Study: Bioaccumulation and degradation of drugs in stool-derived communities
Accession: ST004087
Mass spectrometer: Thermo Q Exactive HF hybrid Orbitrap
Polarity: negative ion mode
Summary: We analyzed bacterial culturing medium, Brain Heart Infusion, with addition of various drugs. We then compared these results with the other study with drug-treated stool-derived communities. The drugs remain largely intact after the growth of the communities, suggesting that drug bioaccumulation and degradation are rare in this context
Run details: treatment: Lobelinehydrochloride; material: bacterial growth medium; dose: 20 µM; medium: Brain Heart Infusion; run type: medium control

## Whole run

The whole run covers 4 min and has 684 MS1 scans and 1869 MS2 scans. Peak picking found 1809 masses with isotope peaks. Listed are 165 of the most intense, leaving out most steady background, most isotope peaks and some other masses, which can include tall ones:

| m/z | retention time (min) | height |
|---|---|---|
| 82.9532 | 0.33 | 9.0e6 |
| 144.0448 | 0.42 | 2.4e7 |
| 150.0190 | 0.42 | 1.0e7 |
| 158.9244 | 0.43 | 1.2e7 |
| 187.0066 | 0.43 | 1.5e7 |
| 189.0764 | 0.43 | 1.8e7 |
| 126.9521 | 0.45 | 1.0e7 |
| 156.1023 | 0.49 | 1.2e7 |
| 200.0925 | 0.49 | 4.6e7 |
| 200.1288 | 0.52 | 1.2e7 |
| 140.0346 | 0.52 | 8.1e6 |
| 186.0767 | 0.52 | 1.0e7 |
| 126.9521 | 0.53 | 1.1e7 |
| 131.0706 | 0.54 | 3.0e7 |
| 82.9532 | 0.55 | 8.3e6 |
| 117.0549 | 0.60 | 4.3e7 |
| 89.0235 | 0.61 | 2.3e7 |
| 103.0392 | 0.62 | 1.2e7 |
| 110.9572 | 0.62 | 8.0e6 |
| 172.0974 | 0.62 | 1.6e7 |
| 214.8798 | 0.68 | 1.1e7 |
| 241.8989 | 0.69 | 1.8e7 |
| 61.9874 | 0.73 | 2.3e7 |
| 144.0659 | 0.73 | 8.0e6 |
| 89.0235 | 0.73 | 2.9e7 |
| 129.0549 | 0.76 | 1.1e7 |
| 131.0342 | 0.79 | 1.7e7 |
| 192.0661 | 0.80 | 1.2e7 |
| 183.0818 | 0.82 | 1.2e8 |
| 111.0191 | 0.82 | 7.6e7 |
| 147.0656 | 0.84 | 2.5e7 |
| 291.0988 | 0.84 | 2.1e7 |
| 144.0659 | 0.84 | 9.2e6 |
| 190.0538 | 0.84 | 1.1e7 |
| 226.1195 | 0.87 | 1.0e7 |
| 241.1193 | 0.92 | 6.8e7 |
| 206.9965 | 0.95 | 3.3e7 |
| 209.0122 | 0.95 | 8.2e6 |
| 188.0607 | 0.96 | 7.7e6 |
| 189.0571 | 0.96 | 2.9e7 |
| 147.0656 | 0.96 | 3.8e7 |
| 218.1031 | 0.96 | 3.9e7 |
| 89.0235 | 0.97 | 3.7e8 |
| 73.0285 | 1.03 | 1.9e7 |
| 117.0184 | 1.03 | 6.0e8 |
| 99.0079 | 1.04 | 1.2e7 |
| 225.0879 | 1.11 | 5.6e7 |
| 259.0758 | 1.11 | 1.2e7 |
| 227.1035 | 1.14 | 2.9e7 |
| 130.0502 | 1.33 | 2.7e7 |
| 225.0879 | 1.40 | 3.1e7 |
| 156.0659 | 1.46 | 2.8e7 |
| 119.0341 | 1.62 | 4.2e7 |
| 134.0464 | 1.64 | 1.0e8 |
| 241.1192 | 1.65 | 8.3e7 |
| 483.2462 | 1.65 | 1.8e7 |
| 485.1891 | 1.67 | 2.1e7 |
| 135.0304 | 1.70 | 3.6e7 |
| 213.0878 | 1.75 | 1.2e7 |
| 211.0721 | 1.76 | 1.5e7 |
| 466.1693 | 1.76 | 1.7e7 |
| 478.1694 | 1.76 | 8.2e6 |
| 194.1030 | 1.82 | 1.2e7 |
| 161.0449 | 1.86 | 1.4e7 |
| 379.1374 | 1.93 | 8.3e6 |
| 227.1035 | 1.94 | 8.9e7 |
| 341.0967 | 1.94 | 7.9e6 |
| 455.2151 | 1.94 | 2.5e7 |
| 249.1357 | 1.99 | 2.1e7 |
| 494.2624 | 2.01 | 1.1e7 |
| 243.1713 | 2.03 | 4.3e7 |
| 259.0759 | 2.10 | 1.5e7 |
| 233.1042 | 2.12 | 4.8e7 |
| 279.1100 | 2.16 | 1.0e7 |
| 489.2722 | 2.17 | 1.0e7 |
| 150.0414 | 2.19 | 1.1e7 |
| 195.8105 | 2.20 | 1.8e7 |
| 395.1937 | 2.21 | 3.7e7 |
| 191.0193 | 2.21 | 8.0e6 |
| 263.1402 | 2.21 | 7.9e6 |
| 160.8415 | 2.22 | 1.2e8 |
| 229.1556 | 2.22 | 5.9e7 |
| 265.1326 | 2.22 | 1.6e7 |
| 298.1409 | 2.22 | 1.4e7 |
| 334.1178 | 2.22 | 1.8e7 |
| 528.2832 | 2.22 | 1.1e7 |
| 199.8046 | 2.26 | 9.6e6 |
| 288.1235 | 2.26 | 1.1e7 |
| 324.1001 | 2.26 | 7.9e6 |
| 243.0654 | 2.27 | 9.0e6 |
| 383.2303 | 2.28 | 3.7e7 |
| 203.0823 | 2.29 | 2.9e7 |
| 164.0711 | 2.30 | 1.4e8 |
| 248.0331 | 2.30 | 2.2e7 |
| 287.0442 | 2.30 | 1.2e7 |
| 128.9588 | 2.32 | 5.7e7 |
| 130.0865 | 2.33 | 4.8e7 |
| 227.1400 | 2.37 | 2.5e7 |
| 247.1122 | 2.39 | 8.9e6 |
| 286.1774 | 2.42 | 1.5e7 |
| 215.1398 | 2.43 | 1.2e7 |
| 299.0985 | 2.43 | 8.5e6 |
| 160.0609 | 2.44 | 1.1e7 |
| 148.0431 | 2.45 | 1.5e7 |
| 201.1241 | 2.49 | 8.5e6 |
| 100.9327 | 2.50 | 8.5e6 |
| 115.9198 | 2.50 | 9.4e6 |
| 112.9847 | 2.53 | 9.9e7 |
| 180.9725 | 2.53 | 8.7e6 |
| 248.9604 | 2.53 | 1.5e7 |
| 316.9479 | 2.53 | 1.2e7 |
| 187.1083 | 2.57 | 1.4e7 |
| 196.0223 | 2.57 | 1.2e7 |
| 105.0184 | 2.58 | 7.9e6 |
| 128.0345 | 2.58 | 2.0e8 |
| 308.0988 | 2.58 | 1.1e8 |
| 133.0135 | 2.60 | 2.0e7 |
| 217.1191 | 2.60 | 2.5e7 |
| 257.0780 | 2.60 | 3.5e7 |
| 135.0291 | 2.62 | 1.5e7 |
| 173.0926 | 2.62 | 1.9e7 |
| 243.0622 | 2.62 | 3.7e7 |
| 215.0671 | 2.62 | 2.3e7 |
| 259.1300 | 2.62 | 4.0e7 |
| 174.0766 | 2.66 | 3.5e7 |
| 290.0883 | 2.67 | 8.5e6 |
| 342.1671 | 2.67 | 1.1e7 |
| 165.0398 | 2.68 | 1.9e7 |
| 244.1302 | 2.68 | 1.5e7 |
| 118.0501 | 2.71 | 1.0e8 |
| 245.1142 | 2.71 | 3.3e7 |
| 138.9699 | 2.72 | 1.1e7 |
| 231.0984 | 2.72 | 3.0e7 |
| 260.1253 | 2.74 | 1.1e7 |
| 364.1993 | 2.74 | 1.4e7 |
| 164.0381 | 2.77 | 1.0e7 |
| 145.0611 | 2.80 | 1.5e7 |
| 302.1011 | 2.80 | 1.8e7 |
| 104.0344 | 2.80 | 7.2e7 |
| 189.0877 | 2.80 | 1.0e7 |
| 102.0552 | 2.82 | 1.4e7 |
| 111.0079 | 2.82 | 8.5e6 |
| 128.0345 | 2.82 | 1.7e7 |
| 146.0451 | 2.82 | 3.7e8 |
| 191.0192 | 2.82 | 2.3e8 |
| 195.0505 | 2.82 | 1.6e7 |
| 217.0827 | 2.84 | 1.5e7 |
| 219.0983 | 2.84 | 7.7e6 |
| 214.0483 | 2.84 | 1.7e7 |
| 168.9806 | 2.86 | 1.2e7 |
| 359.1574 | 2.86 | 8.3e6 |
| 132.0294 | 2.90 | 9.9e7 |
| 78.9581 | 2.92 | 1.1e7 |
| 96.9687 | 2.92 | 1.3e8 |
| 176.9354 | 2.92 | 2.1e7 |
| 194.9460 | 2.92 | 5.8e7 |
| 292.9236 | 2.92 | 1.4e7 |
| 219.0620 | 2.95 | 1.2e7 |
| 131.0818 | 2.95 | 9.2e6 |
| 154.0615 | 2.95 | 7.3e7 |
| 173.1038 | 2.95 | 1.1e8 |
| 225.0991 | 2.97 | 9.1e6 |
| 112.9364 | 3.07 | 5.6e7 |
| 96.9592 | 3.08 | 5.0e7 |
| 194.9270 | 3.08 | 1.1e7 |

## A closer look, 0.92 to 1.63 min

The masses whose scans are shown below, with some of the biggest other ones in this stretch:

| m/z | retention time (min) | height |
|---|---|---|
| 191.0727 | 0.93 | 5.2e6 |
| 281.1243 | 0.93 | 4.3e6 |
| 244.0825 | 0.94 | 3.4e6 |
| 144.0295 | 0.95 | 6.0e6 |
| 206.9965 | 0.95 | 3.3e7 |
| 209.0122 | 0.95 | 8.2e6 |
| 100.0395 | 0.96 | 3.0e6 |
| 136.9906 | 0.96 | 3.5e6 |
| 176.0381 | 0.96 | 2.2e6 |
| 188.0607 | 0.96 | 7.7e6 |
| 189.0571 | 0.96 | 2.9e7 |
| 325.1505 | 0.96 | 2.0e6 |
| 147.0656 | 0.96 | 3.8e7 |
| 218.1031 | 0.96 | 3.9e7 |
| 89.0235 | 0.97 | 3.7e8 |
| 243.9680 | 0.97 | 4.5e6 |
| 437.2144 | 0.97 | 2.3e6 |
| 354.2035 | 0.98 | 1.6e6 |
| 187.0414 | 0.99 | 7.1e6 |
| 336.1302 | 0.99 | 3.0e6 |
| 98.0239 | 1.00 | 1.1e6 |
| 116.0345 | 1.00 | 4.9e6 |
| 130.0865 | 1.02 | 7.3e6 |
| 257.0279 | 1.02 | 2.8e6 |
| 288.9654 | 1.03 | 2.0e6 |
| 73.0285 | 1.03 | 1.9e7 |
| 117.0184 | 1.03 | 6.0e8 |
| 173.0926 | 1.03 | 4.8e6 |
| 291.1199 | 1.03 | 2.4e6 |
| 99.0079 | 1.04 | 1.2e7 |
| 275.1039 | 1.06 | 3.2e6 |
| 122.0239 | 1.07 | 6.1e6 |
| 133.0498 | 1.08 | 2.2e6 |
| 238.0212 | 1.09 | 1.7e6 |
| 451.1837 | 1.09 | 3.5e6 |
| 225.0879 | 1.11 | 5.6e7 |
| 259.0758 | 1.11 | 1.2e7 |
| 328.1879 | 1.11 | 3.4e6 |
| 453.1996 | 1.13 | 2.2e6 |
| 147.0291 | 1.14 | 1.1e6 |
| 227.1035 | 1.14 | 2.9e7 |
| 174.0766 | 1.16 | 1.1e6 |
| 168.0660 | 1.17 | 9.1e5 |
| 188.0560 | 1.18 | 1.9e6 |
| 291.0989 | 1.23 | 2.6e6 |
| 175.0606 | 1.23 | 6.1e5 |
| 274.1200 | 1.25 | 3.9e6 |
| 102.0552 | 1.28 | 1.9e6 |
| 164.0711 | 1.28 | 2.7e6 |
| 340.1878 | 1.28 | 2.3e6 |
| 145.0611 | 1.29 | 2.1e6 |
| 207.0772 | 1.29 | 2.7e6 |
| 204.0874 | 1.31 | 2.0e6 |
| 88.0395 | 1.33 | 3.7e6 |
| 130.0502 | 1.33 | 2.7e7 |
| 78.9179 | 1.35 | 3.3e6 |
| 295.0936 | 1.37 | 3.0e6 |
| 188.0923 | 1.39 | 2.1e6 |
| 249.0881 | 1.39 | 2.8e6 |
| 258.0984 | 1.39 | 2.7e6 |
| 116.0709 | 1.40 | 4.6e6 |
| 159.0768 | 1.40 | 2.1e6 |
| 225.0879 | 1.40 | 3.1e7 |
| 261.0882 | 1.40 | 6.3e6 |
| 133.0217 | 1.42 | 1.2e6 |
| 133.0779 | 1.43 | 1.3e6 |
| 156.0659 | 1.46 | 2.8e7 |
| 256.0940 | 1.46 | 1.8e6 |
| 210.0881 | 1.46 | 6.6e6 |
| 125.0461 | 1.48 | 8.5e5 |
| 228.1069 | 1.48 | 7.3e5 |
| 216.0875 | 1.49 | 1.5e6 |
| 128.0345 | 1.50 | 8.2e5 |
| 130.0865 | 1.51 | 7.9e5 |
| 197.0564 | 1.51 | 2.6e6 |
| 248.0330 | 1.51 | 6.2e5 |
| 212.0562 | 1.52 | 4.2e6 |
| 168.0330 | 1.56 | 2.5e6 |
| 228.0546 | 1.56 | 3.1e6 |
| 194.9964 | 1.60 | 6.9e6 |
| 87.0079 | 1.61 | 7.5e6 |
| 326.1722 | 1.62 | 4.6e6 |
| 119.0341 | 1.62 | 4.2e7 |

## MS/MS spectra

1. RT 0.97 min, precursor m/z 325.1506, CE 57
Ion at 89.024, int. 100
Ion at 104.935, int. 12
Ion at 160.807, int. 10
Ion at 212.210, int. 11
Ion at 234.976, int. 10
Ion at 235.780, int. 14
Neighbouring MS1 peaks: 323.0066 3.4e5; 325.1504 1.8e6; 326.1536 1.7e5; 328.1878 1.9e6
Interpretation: Ranked ion formulas (unconfirmed): C13H25O9- 0.12.

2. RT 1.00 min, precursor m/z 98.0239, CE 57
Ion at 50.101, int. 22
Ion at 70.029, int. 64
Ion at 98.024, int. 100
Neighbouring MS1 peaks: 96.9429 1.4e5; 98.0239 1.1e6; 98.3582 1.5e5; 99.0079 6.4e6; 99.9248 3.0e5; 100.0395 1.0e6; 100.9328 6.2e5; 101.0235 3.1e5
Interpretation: Tentative composition C4H4NO2-. May be an in-source fragment.
Peak formulas, by exact mass:
  98.024 C4H4NO2- (precursor)
  70.029 C3H4NO- loss of CO

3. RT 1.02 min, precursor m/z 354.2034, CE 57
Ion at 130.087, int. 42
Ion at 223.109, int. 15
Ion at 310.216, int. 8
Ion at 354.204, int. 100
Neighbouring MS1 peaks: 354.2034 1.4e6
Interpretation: Ion formula C17H28N3O5-; adduct and structure open.
Peak formulas, by exact mass:
  354.204 C17H28N3O5- (precursor)
  130.087 C6H12NO2-

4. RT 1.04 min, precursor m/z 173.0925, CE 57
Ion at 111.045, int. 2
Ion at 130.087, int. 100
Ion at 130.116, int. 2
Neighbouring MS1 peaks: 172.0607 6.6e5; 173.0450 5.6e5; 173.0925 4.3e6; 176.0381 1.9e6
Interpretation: C7H13N2O3-; most likely C7H14N2O3 as [M-H]-. No structure assigned. Likely class: Carboxylic acids and derivatives.
Candidates for C7H14N2O3 [M-H]-, with the chance of each:
  19% CC(C)CC(NC(N)=O)C(=O)O
  15% 2-(carbamoylamino)-3-methylpentanoic acid, CCC(C)C(NC(N)=O)C(=O)O
  66% none of these
Peak formulas, by exact mass:
  130.087 C6H12NO2- loss of HNCO

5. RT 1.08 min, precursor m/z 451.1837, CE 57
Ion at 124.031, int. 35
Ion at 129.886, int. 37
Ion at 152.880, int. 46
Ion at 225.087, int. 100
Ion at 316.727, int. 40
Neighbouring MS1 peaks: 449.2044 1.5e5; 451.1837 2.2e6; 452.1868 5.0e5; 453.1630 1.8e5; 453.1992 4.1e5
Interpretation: Ion formula C20H27N4O8-; adduct and structure open. Another ion of the same compound would help confirm this.
Peak formulas, by exact mass:
  225.087 C10H13N2O4-

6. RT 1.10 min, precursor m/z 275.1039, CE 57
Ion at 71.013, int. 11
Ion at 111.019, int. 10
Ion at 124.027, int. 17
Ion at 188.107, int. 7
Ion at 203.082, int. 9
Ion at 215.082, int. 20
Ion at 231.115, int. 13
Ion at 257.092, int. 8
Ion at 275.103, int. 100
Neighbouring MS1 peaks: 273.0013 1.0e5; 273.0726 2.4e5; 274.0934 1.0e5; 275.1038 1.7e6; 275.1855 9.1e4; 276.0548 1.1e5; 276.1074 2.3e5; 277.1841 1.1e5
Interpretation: Ion formula C14H15N2O4-; adduct and structure open.
Peak formulas, by exact mass:
  275.103 C14H15N2O4- (precursor)
  257.092 C14H13N2O3- loss of H2O
  215.082 C12H11N2O2- loss of C2H4O2
  203.082 C11H11N2O2- loss of C3H4O2
  188.107 C12H14NO- loss of C2HNO3
  111.019 C4H3N2O2- loss of C10H12O2
  71.013 C3H3O2-

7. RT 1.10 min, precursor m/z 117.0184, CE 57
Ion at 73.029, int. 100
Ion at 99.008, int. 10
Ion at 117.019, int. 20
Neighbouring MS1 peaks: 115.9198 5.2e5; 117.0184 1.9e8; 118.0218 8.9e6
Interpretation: C4H5O4-; most likely C4H6O4 as [M-H]-. No structure assigned.
Candidates for C4H6O4 [M-H]-, with the chance of each:
  48% Succinic acid, O=C(O)CCC(=O)O
  4% Methylmalonic acid, CC(C(=O)O)C(=O)O
  48% none of these
Peak formulas, by exact mass:
  117.019 C4H5O4- (precursor)
  99.008 C4H3O3- loss of H2O
  73.029 C3H5O2- loss of CO2

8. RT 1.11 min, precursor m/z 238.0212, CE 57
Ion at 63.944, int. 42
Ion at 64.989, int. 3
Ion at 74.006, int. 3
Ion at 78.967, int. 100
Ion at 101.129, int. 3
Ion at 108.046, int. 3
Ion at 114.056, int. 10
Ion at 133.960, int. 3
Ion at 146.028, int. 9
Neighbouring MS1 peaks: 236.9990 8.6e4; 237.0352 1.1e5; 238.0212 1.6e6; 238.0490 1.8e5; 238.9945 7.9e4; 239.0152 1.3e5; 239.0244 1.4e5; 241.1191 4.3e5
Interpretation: C7H12NO4S2-; most likely C7H13NO4S2 as [M-H]-. No structure assigned. Likely class: Carboxylic acids and derivatives.
Candidates for C7H13NO4S2 [M-H]-, with the chance of each:
  8% CSSCC(NC(=O)C(C)O)C(=O)O (in silico)
  7% CSSCC(NC(C)C(=O)O)C(=O)O (in silico)
  85% none of these
Peak formulas, by exact mass:
  146.028 C5H8NO2S- loss of C2H4O2S
  114.056 C5H8NO2- loss of C2H4O2S2
  78.967 CH3S2- loss of C6H9NO4

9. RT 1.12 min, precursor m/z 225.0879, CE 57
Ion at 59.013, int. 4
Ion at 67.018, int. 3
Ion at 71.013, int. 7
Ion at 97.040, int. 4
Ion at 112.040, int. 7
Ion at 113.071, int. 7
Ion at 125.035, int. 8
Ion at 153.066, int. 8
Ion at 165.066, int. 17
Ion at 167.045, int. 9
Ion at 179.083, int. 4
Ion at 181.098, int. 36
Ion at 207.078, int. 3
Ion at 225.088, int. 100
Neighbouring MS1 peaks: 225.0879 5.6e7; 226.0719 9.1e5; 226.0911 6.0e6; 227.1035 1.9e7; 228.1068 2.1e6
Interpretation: Ion formula C10H13N2O4-; adduct and structure open. Likely class: Carboxylic acids and derivatives.
Peak formulas, by exact mass:
  225.088 C10H13N2O4- (precursor)
  181.098 C9H13N2O2- loss of CO2
  167.045 C7H7N2O3- loss of C3H6O
  165.066 C8H9N2O2- loss of C2H4O2
  153.066 C7H9N2O2- loss of C3H4O2
  125.035 C5H5N2O2- loss of C5H8O2
  113.071 C5H9N2O- loss of C5H4O3
  112.040 C5H6NO2- loss of C5H7NO2
  97.040 C4H5N2O- loss of C6H8O3
  71.013 C3H3O2- loss of C7H10N2O2
  67.018 C4H3O- loss of C6H10N2O3
  59.013 C2H3O2- loss of C8H10N2O2

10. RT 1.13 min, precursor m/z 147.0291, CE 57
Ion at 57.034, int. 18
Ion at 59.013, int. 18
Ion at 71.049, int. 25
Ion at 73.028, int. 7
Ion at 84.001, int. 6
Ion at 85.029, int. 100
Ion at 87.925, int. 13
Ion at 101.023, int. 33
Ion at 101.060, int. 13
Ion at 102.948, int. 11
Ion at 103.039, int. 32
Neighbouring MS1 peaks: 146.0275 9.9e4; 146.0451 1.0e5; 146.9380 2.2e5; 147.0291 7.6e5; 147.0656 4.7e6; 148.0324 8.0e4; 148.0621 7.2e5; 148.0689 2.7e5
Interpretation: Ion formula C5H7O5-; adduct and structure open.
Peak formulas, by exact mass:
  103.039 C4H7O3- loss of CO2
  101.023 C4H5O3- loss of CH2O2
  85.029 C4H5O2- loss of CH2O3
  73.028 C3H5O2- loss of C2H2O3
  59.013 C2H3O2- loss of C3H4O3
  57.034 C3H5O- loss of C2H2O4

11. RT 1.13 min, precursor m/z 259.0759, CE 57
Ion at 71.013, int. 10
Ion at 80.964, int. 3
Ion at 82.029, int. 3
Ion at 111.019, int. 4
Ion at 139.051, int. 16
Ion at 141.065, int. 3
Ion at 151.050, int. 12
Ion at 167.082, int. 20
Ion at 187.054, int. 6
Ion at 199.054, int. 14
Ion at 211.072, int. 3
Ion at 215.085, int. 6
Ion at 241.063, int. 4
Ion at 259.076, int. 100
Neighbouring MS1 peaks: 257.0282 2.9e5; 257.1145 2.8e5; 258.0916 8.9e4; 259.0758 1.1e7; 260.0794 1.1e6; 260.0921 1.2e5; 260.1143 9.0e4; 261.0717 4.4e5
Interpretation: Ion formula C10H15N2O4S-; adduct and structure open. Likely class: Carboximidic acids and derivatives.
Peak formulas, by exact mass:
  259.076 C10H15N2O4S- (precursor)
  241.063 C10H13N2O3S- loss of H2O
  215.085 C9H15N2O2S- loss of CO2
  211.072 C9H11N2O4- loss of CH4S
  199.054 C8H11N2O2S- loss of C2H4O2
  187.054 C7H11N2O2S- loss of C3H4O2
  167.082 C8H11N2O2- loss of C2H4O2S
  151.050 C7H7N2O2- loss of C3H8O2S
  141.065 C6H9N2O2- loss of C4H6O2S
  139.051 C6H7N2O2- loss of C4H8O2S
  111.019 C4H3N2O2- loss of C6H12O2S
  82.029 C4H4NO- loss of C6H11NO3S
  80.964 HO3S- loss of C10H14N2O
  71.013 C3H3O2- loss of C7H12N2O2S

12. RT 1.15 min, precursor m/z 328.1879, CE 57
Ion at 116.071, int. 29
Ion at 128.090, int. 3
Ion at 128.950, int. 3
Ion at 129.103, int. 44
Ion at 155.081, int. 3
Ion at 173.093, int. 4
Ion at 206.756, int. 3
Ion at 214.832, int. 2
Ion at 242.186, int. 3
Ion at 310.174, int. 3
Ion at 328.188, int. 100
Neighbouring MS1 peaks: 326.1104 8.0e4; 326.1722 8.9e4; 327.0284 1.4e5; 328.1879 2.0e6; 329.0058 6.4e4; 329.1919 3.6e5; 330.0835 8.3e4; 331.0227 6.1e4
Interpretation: Ion formula C15H26N3O5-; adduct and structure open.
Peak formulas, by exact mass:
  328.188 C15H26N3O5- (precursor)
  310.174 C15H24N3O4- loss of H2O
  242.186 C12H24N3O2- loss of C3H2O3
  173.093 C7H13N2O3- loss of C8H13NO2
  155.081 C7H11N2O2- loss of C8H15NO3
  129.103 C6H13N2O- loss of C9H13NO4
  116.071 C5H10NO2-

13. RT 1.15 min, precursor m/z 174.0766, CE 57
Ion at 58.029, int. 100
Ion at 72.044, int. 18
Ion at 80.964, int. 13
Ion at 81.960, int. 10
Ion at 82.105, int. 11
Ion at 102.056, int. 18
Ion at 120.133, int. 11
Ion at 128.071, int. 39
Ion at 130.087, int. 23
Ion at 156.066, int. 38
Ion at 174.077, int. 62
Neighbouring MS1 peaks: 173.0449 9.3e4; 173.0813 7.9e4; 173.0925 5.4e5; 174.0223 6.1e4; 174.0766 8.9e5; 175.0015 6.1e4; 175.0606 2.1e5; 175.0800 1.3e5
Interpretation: Ion formula C7H12NO4-; adduct and structure open.
Peak formulas, by exact mass:
  174.077 C7H12NO4- (precursor)
  156.066 C7H10NO3- loss of H2O
  130.087 C6H12NO2- loss of CO2
  128.071 C6H10NO2- loss of CH2O2
  102.056 C4H8NO2- loss of C3H4O2
  72.044 C3H6NO- loss of C4H6O3
  58.029 C2H4NO- loss of C5H8O3

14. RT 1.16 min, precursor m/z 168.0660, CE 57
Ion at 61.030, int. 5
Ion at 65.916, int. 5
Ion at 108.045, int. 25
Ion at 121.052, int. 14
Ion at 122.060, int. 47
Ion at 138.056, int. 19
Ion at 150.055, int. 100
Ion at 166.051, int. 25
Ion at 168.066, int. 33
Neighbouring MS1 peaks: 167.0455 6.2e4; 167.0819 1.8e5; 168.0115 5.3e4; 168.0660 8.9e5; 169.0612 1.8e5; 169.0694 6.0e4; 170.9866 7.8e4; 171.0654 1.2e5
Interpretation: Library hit: pyridoxine; C8H11NO3; [M-H]-; Cc1ncc(CO)c(CO)c1O. Class: Organoheterocyclic compounds > Pyridines and derivatives.
Peak formulas, by exact mass:
  168.066 C8H10NO3- (precursor)
  150.055 C8H8NO2- loss of H2O
  138.056 C7H8NO2- loss of CH2O
  122.060 C7H8NO- loss of CH2O2
  108.045 C6H6NO- loss of C2H4O2

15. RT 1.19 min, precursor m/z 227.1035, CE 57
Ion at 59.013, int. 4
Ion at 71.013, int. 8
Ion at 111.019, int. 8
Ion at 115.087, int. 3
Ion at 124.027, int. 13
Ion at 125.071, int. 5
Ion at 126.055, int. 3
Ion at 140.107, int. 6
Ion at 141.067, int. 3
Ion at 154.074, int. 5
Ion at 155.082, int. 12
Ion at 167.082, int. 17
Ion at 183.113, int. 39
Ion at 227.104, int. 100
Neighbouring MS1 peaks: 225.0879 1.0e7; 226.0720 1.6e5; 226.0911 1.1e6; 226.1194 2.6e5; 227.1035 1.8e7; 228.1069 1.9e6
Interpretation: Ion formula C10H15N2O4-; adduct and structure open. Likely class: Carboxylic acids and derivatives.
Peak formulas, by exact mass:
  227.104 C10H15N2O4- (precursor)
  183.113 C9H15N2O2- loss of CO2
  167.082 C8H11N2O2- loss of C2H4O2
  155.082 C7H11N2O2- loss of C3H4O2
  141.067 C6H9N2O2- loss of C4H6O2
  140.107 C8H14NO- loss of C2HNO3
  126.055 C6H8NO2- loss of C4H7NO2
  125.071 C6H9N2O- loss of C4H6O3
  115.087 C5H11N2O- loss of C5H4O3
  111.019 C4H3N2O2- loss of C6H12O2
  71.013 C3H3O2- loss of C7H12N2O2
  59.013 C2H3O2- loss of C8H12N2O2

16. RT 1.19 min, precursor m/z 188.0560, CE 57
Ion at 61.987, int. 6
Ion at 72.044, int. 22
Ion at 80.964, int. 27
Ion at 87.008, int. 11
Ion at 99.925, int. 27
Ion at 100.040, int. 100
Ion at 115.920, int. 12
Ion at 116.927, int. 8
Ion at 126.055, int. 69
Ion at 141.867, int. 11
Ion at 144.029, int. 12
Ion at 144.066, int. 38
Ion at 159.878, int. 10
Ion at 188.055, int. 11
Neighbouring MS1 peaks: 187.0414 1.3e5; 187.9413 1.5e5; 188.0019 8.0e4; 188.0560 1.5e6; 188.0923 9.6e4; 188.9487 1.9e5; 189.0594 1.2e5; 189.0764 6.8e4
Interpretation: C7H10NO5-; most likely C7H11NO5 as [M-H]-. No structure assigned.
Candidates for C7H11NO5 [M-H]-, with the chance of each:
  17% CC(=O)C(=O)NC(C(=O)O)C(C)O (in silico)
  83% none of these
Peak formulas, by exact mass:
  188.055 C7H10NO5- (precursor)
  144.066 C6H10NO3- loss of CO2
  144.029 C5H6NO4- loss of C2H4O
  126.055 C6H8NO2- loss of CH2O3
  100.040 C4H6NO2- loss of C3H4O3
  87.008 C3H3O3- loss of C4H7NO2
  72.044 C3H6NO- loss of C4H4O4

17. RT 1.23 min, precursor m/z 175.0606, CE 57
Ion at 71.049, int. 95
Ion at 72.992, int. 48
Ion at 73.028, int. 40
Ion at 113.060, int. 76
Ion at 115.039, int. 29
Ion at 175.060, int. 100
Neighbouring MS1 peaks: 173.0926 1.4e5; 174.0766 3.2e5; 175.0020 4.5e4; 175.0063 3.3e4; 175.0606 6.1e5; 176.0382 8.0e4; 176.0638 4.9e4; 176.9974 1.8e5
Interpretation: Ion formula C7H11O5-; adduct and structure open.
Peak formulas, by exact mass:
  175.060 C7H11O5- (precursor)
  115.039 C5H7O3- loss of C2H4O2
  113.060 C6H9O2- loss of CH2O3
  73.028 C3H5O2- loss of C4H6O3
  72.992 C2HO3- loss of C5H10O2
  71.049 C4H7O- loss of C3H4O4

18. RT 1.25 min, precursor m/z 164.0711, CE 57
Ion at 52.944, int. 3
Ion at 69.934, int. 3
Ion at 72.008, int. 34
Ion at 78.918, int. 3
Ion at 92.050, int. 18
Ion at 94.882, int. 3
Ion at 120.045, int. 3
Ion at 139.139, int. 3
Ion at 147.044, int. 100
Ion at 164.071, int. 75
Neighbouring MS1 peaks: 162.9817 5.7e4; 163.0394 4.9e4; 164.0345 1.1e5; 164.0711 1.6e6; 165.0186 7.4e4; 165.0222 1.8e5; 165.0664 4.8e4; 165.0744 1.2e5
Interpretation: Ion formula C9H10NO2-; adduct and structure open. Likely class: Carboxylic acids and derivatives.
Peak formulas, by exact mass:
  164.071 C9H10NO2- (precursor)
  147.044 C9H7O2- loss of NH3
  92.050 C6H6N- loss of C3H4O2
  72.008 C2H2NO2- loss of C7H8

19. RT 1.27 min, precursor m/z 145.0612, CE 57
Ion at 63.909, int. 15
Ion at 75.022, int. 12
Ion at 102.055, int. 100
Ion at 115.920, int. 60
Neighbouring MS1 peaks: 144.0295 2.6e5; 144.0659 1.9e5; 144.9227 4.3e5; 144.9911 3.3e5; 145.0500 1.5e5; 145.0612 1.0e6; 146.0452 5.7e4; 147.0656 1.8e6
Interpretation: C5H9N2O3-; most likely C5H10N2O3 as [M-H]-. No structure assigned.
Candidates for C5H10N2O3 [M-H]-, with the chance of each:
  34% beta-Ureidoisobutyric acid, CC(CNC(N)=O)C(=O)O
  6% 4-Ureido-butyric acid, NC(=O)NCCCC(=O)O
  60% none of these
Peak formulas, by exact mass:
  102.055 C4H8NO2- loss of HNCO

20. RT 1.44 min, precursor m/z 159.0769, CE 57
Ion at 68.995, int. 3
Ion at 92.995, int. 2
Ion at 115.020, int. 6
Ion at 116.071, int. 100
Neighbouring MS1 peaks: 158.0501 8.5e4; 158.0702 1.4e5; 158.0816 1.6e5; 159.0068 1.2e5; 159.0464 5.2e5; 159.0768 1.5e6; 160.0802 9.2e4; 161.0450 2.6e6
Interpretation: Tentatively N-carbamoyl-valine, CC(C)C(NC(N)=O)C(=O)O (C6H12N2O3, [M-H]-).
Candidates for C6H12N2O3 [M-H]-, with the chance of each:
  62% N-carbamoyl-valine, CC(C)C(NC(N)=O)C(=O)O
  38% none of these
Peak formulas, by exact mass:
  116.071 C5H10NO2- loss of HNCO

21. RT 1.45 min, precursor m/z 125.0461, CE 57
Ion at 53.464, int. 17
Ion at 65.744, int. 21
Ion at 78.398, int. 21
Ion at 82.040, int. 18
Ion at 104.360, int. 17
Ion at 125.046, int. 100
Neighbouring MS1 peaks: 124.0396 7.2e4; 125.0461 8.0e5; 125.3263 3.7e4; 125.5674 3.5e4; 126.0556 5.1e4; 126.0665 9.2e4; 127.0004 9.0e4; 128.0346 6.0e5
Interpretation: Ion formula C4H5N4O-; adduct and structure open. A better scan would help confirm this.

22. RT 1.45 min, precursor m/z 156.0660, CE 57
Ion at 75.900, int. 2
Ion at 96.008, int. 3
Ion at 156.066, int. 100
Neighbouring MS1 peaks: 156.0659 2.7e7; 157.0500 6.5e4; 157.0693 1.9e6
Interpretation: C7H10NO3-; most likely C7H11NO3 as [M-H]-. No structure assigned.
Peak formulas, by exact mass:
  156.066 C7H10NO3- (precursor)
  96.008 C4H2NO2- loss of C3H8O

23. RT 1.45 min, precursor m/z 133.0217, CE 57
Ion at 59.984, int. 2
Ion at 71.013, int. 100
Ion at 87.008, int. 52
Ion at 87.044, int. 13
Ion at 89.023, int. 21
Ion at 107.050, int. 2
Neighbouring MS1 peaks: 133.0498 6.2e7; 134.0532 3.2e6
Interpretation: Unassigned. The spectrum may be mixed.

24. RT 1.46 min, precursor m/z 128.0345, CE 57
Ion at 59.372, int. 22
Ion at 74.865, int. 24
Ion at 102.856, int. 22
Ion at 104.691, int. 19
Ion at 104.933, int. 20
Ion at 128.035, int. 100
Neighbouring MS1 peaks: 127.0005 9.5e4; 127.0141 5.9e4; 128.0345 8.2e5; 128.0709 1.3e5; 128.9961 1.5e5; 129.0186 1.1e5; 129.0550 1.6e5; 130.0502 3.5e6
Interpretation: Ion formula C5H6NO3-; adduct and structure open. A better scan would help confirm this. Some main peaks are unassigned, so the spectrum may be mixed.

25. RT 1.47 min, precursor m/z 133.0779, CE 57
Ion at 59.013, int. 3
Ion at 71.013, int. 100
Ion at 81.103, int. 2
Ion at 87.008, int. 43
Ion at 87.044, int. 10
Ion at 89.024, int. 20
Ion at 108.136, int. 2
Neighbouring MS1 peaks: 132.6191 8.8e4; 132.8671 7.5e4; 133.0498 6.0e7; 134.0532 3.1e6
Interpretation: No confident match or formula. The spectrum may be mixed.

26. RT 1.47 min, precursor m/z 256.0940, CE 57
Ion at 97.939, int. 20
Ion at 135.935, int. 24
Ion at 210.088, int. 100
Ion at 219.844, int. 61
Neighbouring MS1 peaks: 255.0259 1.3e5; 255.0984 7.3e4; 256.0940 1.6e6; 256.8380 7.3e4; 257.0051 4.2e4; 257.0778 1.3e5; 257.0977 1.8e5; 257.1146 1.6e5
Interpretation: Tentative composition C10H14N3O5-. Some main peaks are unassigned, so the spectrum may be mixed.

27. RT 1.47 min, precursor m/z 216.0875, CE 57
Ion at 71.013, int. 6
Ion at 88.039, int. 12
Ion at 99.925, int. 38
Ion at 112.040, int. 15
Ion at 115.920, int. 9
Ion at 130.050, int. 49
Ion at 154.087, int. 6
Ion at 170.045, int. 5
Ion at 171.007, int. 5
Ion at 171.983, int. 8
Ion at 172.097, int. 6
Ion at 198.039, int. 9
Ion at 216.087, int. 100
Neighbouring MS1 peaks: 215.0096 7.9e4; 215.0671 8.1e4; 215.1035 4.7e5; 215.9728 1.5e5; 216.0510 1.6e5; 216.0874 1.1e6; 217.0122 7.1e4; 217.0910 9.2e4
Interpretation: Tentative composition C9H14NO5-.
Peak formulas, by exact mass:
  216.087 C9H14NO5- (precursor)
  172.097 C8H14NO3- loss of CO2
  170.045 C7H8NO4- loss of C2H6O
  154.087 C8H12NO2- loss of CH2O3
  130.050 C5H8NO3- loss of C4H6O2
  112.040 C5H6NO2- loss of C4H8O3
  88.039 C3H6NO2- loss of C6H8O3
  71.013 C3H3O2- loss of C6H11NO3

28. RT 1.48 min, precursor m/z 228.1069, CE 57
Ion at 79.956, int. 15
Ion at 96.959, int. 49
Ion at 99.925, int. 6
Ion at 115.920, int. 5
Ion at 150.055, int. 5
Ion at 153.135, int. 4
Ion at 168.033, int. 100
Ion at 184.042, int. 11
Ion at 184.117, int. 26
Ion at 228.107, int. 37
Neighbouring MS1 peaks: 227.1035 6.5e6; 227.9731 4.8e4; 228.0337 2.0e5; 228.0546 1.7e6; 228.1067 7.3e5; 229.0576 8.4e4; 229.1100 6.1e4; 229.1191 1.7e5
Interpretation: Ion formula C10H15N2O4-; adduct and structure open. The selected precursor is its M+1 isotope peak. The spectrum may be mixed.

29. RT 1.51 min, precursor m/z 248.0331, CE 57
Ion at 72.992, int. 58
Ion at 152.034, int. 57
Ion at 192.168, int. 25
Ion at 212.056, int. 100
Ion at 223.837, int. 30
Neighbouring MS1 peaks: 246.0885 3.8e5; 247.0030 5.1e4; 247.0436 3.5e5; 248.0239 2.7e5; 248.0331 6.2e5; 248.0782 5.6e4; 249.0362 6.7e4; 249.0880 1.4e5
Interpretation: Tentative composition C9H11ClNO5-. A better scan would help confirm this.
Peak formulas, by exact mass:
  212.056 C9H10NO5- loss of HCl
  152.034 C7H6NO3- loss of C2H5ClO2
  72.992 C2HO3- loss of C7H10ClNO2

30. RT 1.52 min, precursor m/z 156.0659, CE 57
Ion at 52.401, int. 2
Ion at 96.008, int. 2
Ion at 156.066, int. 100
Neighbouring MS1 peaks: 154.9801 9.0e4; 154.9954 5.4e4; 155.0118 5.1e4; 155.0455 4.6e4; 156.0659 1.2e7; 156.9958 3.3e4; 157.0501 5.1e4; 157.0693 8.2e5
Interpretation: Ion formula C7H10NO3-; adduct and structure open. A better scan would help confirm this.

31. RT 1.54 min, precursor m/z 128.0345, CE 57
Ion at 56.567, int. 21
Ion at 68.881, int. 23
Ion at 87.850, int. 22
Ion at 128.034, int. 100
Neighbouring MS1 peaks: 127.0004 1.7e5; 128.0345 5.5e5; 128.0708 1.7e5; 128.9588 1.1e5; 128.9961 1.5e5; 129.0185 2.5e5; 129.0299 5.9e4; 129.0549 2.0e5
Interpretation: Tentative composition C5H6NO3-. A better scan would help confirm this.

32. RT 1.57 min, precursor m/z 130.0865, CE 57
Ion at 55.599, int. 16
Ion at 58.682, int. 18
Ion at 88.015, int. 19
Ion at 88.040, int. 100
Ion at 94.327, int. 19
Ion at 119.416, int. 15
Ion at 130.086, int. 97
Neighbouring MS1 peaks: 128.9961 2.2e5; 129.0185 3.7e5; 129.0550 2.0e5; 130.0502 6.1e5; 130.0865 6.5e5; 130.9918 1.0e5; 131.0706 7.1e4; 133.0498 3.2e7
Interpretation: C6H12NO2-; most likely C6H13NO2 as [M-H]-. No structure assigned. A better scan would help confirm this.
Candidates for C6H13NO2 [M-H]-, with the chance of each:
  27% Isoleucine, CCC(C)C(N)C(=O)O
  73% none of these
Peak formulas, by exact mass:
  130.086 C6H12NO2- (precursor)
  88.040 C3H6NO2- loss of C3H6

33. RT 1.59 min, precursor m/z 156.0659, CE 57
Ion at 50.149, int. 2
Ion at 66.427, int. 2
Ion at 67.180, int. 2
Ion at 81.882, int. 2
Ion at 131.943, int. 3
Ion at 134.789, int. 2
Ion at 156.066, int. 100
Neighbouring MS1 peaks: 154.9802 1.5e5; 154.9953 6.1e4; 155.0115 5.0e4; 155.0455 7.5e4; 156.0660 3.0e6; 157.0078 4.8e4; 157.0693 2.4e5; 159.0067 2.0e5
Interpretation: Tentative composition C7H10NO3-. A better scan would help confirm this.

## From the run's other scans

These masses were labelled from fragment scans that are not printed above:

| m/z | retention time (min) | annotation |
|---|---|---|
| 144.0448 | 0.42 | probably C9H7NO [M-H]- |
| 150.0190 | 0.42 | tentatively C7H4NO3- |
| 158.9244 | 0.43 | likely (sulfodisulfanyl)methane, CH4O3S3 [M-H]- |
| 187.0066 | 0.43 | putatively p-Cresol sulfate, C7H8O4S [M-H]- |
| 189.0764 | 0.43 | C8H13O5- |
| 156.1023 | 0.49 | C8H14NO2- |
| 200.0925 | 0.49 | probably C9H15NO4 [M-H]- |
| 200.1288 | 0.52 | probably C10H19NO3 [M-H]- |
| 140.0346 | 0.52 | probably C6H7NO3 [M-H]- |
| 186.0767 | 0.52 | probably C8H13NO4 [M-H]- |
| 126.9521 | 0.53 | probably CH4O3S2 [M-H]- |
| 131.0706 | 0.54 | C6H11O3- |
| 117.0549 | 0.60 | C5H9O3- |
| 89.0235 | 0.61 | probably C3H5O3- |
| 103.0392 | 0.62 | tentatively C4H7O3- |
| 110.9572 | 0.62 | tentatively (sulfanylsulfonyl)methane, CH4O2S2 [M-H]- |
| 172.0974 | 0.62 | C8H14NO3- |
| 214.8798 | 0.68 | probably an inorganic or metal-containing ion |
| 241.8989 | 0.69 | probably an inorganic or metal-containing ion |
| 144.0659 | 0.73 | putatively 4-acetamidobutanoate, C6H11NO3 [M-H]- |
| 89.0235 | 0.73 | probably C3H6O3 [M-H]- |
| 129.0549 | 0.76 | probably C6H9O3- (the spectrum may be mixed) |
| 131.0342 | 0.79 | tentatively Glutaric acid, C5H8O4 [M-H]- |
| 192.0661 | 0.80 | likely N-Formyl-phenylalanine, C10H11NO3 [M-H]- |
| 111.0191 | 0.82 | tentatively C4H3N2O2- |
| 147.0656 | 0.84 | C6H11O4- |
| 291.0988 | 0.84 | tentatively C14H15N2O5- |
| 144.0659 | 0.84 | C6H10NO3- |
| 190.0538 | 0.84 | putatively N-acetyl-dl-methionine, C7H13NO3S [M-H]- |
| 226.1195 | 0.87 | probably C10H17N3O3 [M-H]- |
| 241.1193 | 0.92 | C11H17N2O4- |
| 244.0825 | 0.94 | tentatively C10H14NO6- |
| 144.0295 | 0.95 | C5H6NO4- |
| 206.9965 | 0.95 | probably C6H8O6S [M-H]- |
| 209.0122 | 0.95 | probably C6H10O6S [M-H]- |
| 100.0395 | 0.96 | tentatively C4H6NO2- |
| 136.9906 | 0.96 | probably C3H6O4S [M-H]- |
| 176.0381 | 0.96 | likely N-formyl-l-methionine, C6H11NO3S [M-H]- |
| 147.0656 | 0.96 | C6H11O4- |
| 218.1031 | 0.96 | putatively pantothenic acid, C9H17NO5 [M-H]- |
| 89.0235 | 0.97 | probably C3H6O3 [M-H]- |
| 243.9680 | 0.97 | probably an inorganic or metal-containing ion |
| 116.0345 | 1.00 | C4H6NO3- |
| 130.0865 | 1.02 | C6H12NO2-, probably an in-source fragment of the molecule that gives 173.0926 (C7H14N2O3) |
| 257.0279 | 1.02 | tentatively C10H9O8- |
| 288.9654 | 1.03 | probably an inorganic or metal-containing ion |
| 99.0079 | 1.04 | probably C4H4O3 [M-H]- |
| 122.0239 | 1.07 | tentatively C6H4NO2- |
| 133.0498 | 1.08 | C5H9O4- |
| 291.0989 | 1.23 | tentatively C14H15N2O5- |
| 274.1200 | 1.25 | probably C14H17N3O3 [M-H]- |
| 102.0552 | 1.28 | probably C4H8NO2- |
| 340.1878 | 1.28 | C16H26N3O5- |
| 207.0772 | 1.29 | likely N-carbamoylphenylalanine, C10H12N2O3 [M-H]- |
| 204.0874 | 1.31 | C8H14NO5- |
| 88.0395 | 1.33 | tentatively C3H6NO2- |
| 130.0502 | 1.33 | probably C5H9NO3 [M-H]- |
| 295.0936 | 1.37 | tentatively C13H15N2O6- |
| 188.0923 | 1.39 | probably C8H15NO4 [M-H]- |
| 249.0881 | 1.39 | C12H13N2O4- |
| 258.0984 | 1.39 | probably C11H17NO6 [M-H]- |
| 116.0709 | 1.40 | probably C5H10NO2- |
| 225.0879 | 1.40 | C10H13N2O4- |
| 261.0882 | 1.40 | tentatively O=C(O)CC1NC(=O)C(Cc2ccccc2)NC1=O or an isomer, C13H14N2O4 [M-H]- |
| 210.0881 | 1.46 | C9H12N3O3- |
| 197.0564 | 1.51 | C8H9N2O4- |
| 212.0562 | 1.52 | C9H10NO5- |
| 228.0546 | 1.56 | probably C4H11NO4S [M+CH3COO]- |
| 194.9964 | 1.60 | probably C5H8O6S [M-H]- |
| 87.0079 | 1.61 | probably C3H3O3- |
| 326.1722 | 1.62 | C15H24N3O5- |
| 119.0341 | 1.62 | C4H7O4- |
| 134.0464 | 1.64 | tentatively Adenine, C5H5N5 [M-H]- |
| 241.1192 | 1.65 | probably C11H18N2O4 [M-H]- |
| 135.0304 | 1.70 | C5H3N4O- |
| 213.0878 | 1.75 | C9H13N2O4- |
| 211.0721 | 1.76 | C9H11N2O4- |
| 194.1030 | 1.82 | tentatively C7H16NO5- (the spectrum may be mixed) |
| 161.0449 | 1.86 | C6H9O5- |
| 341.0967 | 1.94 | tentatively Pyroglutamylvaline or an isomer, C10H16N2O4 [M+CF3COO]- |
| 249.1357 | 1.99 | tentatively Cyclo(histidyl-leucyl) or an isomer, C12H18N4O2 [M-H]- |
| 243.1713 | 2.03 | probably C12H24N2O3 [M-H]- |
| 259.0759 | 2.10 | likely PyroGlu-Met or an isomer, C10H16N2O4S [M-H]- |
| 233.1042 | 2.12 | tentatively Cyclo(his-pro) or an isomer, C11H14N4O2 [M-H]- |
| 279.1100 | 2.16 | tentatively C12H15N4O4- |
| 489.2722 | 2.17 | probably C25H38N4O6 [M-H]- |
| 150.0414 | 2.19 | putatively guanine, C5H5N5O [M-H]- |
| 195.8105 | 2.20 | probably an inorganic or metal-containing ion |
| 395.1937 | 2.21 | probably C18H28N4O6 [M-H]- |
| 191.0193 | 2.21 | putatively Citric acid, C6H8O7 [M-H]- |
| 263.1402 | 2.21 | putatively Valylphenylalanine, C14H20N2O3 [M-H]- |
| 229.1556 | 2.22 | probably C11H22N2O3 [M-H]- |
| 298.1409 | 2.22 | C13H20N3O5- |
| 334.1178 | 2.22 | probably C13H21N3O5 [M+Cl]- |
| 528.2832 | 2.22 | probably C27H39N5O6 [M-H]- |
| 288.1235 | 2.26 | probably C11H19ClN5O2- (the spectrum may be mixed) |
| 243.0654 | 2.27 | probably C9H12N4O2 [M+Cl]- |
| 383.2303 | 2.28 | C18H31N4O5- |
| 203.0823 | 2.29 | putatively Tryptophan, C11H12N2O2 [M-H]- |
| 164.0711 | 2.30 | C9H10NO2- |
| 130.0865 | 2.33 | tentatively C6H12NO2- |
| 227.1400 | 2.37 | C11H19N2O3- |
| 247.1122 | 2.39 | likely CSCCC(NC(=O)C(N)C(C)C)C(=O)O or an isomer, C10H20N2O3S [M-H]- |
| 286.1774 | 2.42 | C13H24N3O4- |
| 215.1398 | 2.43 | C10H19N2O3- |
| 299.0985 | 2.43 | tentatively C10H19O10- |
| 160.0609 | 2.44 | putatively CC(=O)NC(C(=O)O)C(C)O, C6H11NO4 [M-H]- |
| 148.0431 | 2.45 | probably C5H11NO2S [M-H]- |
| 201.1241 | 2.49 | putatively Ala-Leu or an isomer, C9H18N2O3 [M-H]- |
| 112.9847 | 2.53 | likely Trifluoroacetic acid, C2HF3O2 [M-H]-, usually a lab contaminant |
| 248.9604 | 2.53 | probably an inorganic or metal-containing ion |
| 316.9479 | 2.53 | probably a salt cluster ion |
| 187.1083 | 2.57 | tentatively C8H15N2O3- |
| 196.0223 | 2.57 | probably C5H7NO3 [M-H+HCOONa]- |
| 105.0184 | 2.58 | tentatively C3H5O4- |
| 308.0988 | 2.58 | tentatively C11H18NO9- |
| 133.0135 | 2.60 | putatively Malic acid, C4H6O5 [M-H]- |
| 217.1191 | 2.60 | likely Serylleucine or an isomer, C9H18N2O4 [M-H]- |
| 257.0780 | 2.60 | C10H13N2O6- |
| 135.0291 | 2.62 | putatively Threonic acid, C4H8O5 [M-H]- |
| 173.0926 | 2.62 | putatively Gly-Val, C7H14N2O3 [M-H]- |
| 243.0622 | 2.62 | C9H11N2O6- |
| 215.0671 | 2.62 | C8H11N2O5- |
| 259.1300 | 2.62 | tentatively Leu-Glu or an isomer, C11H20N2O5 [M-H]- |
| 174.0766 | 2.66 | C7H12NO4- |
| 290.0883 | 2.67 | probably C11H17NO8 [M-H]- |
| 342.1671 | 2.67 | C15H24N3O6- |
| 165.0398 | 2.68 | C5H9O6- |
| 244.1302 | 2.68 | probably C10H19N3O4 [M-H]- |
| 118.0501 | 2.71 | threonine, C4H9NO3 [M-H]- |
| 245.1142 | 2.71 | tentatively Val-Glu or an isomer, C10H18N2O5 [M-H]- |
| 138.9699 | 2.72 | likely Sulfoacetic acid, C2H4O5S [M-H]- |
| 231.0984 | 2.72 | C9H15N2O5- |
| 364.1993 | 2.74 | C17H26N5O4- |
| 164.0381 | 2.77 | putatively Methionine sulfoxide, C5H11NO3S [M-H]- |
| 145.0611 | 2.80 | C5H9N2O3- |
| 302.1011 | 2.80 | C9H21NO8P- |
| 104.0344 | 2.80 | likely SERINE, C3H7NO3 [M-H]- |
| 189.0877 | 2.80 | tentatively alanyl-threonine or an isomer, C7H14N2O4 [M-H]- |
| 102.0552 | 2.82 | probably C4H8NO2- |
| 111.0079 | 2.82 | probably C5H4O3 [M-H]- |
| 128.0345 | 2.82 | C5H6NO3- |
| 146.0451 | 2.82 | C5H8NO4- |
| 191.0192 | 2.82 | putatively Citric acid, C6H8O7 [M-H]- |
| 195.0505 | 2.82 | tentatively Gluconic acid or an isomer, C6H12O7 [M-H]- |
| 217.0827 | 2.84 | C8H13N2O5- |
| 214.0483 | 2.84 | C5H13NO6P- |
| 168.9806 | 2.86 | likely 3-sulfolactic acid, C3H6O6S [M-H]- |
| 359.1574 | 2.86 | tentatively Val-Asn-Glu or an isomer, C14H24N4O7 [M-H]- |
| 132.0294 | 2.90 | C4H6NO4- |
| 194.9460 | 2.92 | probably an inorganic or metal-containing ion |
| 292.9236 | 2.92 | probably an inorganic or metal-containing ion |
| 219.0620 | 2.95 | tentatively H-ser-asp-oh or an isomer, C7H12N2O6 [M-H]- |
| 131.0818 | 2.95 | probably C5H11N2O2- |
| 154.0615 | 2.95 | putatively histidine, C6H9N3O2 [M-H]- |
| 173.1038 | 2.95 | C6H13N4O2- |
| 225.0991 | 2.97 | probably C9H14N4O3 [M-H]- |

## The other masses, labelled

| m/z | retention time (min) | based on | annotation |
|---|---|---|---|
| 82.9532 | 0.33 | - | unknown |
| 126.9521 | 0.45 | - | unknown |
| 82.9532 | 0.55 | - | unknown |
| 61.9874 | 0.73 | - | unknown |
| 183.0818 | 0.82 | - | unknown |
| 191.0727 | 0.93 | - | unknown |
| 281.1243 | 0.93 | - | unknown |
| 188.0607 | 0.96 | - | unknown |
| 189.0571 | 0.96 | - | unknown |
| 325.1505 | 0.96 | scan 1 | unknown |
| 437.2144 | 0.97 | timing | probably [2M-H]- of the molecule that gives 218.1031 (putatively pantothenic acid) |
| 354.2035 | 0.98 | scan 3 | C17H28N3O5- |
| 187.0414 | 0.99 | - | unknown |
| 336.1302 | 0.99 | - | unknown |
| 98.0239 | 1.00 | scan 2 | tentatively C4H4NO2- |
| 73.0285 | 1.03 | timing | probably an in-source fragment of the molecule that gives 117.0184 (C4H6O4) |
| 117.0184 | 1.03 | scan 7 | probably C4H6O4 [M-H]- |
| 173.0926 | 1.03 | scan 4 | probably C7H14N2O3 [M-H]- |
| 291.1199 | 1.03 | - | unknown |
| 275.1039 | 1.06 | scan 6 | C14H15N2O4- |
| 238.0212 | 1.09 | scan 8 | probably C7H13NO4S2 [M-H]- |
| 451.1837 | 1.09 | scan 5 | probably C20H27N4O8- |
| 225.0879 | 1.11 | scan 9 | C10H13N2O4- |
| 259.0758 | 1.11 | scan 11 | C10H15N2O4S- |
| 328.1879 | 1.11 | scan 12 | C15H26N3O5- |
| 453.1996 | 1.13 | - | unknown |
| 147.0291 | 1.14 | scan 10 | C5H7O5- |
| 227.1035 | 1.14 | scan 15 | C10H15N2O4- |
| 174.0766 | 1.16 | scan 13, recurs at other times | C7H12NO4- (perhaps background, or a peak's tail) |
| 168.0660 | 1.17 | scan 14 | putatively pyridoxine, C8H11NO3 [M-H]- |
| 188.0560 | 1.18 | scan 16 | probably C7H11NO5 [M-H]- |
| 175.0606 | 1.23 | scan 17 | C7H11O5- |
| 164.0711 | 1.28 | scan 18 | C9H10NO2- |
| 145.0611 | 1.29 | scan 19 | probably C5H10N2O3 [M-H]- |
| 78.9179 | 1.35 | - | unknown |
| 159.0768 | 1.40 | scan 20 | tentatively N-carbamoyl-valine, C6H12N2O3 [M-H]- |
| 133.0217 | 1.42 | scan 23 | unknown |
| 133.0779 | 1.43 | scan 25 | unknown |
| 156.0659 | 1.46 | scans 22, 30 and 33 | probably C7H11NO3 [M-H]- |
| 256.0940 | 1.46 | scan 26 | tentatively C10H14N3O5- (the spectrum may be mixed) |
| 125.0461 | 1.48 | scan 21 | probably C4H5N4O- |
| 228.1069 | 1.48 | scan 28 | perhaps an isotope peak of C10H15N2O4- |
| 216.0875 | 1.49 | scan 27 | tentatively C9H14NO5- |
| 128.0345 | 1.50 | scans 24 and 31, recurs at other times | probably C5H6NO3- (the spectrum may be mixed) (perhaps background, or a peak's tail) |
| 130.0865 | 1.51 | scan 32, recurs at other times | probably C6H13NO2 [M-H]- (perhaps background, or a peak's tail) |
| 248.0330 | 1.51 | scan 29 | tentatively C9H11ClNO5- |
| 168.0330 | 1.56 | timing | probably [M-H]- of the molecule that gives 228.0546 (C4H11NO4S) |
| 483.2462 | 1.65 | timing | probably [2M-H]- of the molecule that gives 241.1192 (C11H18N2O4) |
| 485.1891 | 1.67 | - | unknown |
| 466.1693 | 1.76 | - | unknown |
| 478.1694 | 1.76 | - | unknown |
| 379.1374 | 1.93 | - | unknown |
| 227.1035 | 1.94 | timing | probably [M-H]- of the molecule that gives 341.0967 (tentatively Pyroglutamylvaline or an isomer) |
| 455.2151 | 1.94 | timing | probably [2M-H]- of the molecule that gives 341.0967 (tentatively Pyroglutamylvaline or an isomer) |
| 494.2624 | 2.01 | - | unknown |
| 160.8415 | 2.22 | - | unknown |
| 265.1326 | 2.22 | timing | probably [M+Cl]- of the molecule that gives 229.1556 (C11H22N2O3) |
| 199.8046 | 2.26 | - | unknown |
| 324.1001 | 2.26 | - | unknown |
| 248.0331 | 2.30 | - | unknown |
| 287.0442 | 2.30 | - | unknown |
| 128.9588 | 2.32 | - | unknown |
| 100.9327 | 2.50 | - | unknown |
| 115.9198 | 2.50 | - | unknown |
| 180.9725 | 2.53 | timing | probably [M-H+HCOONa]- of the molecule that gives 112.9847 (likely Trifluoroacetic acid), usually a lab contaminant |
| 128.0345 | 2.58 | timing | probably [M-H]- of the molecule that gives 196.0223 (C5H7NO3) |
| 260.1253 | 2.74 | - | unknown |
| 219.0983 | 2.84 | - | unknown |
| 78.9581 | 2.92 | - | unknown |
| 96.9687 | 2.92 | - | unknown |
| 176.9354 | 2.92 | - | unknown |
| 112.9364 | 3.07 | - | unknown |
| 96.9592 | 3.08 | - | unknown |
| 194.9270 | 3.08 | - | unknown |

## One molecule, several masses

- At 0.96 min, 2 masses probably come from one molecule, putatively pantothenic acid (C9H17NO5): 218.1031 [M-H]- and 437.2144 [2M-H]-.
- At 1.03 min, 2 masses probably come from one molecule, C4H6O4: 117.0184 [M-H]- and 73.0285 fragment.
- At 1.03 min, 2 masses probably come from one molecule, C7H14N2O3: 173.0926 [M-H]- and 130.0865 fragment.
- At 1.56 min, 2 masses probably come from one molecule, C4H11NO4S: 228.0546 [M+CH3COO]- and 168.0330 [M-H]-.
- At 1.65 min, 2 masses probably come from one molecule, C11H18N2O4: 241.1192 [M-H]- and 483.2462 [2M-H]-.
- At 1.94 min, 3 masses probably come from one molecule, tentatively Pyroglutamylvaline or an isomer (C10H16N2O4): 341.0967 [M+CF3COO]-, 227.1035 [M-H]- and 455.2151 [2M-H]-.
- At 2.22 min, 2 masses probably come from one molecule, C11H22N2O3: 229.1556 [M-H]- and 265.1326 [M+Cl]-.
- At 2.53 min, 2 masses probably come from one molecule, likely Trifluoroacetic acid (C2HF3O2), usually a lab contaminant: 112.9847 [M-H]- and 180.9725 [M-H+HCOONa]-.
- At 2.57 min, 2 masses probably come from one molecule, C5H7NO3: 196.0223 [M-H+HCOONa]- and 128.0345 [M-H]-.